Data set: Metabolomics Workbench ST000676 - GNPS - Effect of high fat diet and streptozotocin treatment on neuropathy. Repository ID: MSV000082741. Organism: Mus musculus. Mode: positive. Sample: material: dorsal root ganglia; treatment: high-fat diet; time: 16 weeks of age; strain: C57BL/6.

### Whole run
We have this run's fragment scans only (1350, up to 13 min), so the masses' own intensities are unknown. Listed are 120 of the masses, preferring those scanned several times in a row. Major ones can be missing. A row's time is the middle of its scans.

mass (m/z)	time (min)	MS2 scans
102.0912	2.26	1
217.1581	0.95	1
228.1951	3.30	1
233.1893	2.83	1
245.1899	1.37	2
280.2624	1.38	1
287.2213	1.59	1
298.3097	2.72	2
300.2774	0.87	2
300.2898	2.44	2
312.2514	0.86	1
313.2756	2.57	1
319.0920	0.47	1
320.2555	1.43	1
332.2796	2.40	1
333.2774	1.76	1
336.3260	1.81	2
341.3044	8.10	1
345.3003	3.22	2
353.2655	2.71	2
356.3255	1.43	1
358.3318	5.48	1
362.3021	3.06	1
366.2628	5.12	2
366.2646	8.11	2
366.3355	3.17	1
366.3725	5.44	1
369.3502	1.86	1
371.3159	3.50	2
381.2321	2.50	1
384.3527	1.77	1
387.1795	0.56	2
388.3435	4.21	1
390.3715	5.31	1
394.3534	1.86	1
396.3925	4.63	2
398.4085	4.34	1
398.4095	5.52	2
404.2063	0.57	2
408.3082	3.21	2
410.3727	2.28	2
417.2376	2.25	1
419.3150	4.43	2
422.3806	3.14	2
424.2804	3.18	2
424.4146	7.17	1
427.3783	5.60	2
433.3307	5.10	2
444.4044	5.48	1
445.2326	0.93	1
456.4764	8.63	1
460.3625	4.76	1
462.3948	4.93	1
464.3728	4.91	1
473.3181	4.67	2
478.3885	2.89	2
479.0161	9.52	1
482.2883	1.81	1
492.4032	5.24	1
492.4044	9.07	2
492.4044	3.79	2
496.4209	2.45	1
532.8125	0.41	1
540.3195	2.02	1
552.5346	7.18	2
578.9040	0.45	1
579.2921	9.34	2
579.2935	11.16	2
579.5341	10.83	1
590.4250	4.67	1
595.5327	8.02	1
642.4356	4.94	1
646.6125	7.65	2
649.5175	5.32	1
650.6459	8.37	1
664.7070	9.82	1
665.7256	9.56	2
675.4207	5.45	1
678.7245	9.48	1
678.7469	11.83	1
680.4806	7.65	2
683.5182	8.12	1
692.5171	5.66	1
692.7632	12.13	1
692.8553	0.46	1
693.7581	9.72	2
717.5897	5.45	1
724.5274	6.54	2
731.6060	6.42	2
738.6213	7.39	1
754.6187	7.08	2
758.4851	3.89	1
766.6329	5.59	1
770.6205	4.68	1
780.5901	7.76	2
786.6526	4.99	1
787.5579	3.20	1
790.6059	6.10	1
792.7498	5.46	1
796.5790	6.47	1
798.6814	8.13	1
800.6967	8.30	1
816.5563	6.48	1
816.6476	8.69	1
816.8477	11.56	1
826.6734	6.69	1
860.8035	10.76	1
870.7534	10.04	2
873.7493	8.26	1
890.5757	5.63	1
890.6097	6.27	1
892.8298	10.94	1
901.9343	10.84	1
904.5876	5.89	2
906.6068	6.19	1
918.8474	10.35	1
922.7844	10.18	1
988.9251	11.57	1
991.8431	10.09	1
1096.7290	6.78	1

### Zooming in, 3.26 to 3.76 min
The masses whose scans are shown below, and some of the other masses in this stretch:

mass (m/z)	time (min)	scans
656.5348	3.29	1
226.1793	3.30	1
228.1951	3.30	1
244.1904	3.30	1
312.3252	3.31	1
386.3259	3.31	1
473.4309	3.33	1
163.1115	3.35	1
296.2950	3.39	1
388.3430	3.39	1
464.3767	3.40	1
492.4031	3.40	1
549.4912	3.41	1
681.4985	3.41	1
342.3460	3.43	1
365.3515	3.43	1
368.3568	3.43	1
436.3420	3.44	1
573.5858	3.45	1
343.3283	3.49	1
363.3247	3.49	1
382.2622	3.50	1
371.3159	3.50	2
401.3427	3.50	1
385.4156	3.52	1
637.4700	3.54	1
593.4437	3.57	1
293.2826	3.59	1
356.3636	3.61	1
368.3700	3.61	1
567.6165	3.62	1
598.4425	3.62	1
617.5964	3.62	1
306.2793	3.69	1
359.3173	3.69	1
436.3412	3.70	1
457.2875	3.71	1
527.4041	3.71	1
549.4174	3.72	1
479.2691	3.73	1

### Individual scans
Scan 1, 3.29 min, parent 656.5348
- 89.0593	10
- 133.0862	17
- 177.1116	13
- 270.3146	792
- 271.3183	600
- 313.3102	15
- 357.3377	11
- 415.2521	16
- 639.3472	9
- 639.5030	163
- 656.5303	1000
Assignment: Peaks explained: 639.5030 C34H71O10+, 270.3146 C18H40N+. Ion formula probably C34H74NO10+. (p = 0.79)

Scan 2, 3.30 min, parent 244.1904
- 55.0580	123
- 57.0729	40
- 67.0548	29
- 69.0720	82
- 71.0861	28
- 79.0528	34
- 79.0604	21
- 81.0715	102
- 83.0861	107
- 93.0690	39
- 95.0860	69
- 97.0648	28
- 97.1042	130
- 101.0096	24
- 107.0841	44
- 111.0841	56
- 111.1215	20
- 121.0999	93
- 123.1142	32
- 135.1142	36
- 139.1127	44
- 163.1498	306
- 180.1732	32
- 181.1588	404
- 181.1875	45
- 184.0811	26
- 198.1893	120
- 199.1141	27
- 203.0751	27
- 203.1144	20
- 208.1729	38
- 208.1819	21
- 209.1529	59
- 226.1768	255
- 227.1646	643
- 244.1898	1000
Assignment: Composition C13H26NO3+; not identified further. This ion alone may not settle the call. (p = 0.97)

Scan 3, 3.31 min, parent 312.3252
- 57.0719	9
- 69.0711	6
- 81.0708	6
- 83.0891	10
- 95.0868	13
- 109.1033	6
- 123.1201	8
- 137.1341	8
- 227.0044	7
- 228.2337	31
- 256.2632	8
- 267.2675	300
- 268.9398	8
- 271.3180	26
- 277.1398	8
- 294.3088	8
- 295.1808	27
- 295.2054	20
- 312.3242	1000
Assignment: Precursor loses C2H7N to 267.2675. Candidate ion formulas, none certain: C20H42NO+ 0.13. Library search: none.

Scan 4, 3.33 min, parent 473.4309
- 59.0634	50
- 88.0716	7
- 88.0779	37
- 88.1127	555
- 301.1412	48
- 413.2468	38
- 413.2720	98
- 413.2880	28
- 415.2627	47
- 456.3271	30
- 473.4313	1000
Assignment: By mass alone: 88.1127 C5H14N+. Candidate ion formulas, none certain: C27H57N2O4+ 0.11. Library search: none.

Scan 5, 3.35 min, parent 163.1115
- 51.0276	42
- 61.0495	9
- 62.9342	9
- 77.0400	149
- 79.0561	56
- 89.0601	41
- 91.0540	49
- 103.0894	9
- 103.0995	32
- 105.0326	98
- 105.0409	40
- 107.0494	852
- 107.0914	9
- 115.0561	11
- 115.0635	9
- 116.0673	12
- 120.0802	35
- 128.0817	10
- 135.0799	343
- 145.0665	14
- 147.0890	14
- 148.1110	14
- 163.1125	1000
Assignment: Precursor loses C2H4 to 135.0799, C4H8 to 107.0494. Ion formula probably C11H15O+. A better scan would help confirm this. (p = 0.89)

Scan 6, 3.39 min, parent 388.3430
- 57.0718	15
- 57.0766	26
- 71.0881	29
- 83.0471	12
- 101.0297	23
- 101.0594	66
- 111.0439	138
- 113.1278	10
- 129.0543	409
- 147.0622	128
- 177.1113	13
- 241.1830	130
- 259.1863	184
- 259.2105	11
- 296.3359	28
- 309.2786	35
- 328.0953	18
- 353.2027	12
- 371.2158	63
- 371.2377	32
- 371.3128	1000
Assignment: Ion formula probably C22H46NO4+. This ion alone may not settle the call.

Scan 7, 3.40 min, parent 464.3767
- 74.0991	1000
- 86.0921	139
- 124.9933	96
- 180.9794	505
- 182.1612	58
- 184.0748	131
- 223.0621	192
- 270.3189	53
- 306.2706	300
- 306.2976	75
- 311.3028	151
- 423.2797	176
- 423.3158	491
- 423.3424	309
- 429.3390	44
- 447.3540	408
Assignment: Reads as siloxane background ion. A better scan would help confirm this. (p = 0.87)

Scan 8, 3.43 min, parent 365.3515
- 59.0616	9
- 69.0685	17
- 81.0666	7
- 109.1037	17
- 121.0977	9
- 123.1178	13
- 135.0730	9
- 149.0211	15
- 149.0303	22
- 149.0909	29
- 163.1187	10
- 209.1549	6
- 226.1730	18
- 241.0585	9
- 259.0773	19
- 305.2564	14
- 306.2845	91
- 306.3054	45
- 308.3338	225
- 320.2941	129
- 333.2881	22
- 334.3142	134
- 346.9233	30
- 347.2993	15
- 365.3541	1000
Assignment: Precursor loses C2H7N to 320.2941. Ion formula probably C23H45N2O+. A better scan would help confirm this.

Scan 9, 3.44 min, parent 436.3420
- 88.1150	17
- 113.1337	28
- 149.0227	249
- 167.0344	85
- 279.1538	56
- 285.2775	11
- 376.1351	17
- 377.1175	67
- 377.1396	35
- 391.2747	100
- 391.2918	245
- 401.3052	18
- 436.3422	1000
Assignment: Ion C26H46NO4+, likely [M+NH4]+ of C26H42O4; structure open.

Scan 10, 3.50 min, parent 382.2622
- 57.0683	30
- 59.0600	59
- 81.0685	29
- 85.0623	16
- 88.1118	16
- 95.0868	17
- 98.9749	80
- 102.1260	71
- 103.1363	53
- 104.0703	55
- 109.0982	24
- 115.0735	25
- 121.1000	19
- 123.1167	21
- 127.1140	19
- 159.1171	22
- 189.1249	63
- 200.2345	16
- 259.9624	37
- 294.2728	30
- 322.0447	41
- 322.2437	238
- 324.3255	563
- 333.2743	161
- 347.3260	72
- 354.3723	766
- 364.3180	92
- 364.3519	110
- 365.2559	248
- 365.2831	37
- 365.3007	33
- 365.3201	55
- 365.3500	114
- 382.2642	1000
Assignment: By mass alone: 104.0703 C4H10NO2+, 59.0600 C2H7N2+. No confident formula. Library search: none.

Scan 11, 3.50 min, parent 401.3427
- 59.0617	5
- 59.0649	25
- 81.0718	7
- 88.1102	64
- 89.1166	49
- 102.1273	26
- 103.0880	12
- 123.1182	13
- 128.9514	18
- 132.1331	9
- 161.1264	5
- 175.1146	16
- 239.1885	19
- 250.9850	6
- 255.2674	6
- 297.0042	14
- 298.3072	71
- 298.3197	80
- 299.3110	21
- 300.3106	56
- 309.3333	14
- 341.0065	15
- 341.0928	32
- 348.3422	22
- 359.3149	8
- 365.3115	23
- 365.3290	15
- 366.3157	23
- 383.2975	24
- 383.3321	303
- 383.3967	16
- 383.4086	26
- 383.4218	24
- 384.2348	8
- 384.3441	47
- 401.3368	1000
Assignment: Precursor loses H2O to 383.3321. By mass alone: 102.1273 C6H16N+. No confident formula. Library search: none.

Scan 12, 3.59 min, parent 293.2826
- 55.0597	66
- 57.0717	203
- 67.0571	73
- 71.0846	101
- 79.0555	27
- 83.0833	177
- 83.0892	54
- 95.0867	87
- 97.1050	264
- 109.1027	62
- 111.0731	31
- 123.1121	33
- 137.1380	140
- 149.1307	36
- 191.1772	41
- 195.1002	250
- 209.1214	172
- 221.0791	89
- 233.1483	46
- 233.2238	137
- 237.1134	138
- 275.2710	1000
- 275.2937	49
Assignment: Precursor loses H2O to 275.2710. By mass alone: 71.0846 C5H11+. No confident formula. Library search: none.

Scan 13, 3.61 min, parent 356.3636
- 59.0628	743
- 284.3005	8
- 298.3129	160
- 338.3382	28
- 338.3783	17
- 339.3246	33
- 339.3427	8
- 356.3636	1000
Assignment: Ion formula probably C21H46N3O+. This ion alone may not settle the call.

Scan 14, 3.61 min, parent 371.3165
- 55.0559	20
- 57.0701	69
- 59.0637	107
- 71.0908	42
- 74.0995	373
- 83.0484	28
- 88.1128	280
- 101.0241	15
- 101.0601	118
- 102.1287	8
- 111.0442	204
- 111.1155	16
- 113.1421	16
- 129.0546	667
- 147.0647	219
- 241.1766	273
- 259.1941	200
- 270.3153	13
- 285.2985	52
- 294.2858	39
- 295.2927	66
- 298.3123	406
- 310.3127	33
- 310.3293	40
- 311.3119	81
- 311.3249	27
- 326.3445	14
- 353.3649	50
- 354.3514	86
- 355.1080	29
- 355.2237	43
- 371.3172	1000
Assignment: Ion C22H43O4+, likely [M+H]+ of C22H42O4; structure open.

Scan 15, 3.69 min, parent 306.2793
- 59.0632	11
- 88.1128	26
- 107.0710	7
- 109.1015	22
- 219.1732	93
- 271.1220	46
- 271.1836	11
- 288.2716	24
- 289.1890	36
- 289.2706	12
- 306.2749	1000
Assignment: By mass alone: 109.1015 C8H13+, 88.1128 C5H14N+. No confident formula. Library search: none.

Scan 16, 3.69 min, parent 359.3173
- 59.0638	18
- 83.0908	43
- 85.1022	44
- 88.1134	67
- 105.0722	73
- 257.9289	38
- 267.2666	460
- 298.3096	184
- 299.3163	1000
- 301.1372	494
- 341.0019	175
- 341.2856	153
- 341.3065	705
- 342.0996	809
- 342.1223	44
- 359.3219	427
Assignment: Precursor loses H2O to 341.3065. Ion formula probably C21H43O4+.

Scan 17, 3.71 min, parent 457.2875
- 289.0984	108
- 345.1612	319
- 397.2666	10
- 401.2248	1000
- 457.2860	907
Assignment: Precursor loses C4H8 to 401.2248. Ion C28H42O3P+, likely [M+H]+ of C28H41O3P; structure open. (p = 0.71).
Possible structures for C28H41O3P [M+H]+ (probability):
0.27 CC(C)(C)c1cc(C(C)(C)C)c2op(O)oc3c(C(C)(C)C)cc(C(C)(C)C)cc3c2c1
0.73 not listed

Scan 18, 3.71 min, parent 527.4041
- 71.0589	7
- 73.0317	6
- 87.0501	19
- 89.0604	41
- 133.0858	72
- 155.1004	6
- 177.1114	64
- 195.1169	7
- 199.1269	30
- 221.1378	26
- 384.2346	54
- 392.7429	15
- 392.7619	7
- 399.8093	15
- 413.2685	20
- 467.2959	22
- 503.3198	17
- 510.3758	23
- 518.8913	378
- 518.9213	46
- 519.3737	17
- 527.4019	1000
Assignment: By mass alone: 133.0858 C6H13O3+, 89.0604 C4H9O2+. Often a marker: 133.0858 (polyethylene glycol unit); isomers are possible. No confident formula. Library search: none.

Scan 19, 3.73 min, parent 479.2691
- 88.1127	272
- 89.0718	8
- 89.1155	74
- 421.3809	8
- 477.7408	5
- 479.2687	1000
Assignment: Elutes with scan 17, and the two masses fit one molecule, C28H41O3P, as [M+H]+ there and [M+Na]+ here. So this ion is probably C28H41NaO3P+.

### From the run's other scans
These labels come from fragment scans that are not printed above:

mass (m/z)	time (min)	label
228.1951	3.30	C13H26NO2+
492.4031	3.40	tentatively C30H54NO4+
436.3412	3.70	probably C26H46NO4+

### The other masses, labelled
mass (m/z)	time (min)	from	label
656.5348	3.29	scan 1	tentatively C34H74NO10+
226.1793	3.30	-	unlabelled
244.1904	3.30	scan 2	probably C13H26NO3+
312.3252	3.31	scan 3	unlabelled
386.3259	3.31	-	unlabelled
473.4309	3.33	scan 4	unlabelled
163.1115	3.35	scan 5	tentatively C11H15O+
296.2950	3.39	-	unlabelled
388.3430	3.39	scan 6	tentatively C22H46NO4+
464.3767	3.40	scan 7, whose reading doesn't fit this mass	unlabelled
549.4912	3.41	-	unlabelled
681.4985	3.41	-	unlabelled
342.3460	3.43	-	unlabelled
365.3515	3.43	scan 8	tentatively C23H45N2O+
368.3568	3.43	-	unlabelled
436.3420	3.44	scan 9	probably C26H42O4 [M+NH4]+
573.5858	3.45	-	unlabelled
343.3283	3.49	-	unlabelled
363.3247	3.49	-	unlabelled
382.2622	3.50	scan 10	unlabelled
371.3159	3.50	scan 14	probably C22H42O4 [M+H]+
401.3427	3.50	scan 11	unlabelled
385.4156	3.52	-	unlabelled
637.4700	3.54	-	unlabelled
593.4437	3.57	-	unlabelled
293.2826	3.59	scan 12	unlabelled
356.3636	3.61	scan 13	tentatively C21H46N3O+
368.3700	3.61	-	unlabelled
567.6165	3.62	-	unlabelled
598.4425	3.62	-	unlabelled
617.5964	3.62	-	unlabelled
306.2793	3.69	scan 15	unlabelled
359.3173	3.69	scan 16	tentatively C21H43O4+
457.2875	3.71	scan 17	probably C28H41O3P [M+H]+
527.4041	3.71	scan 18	unlabelled
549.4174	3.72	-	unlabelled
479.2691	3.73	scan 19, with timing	probably [M+Na]+ of the molecule that gives 457.2875 (C28H41O3P)

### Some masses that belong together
- At 3.71 min, 2 masses probably come from one molecule, C28H41O3P: 457.2875 [M+H]+ and 479.2691 [M+Na]+.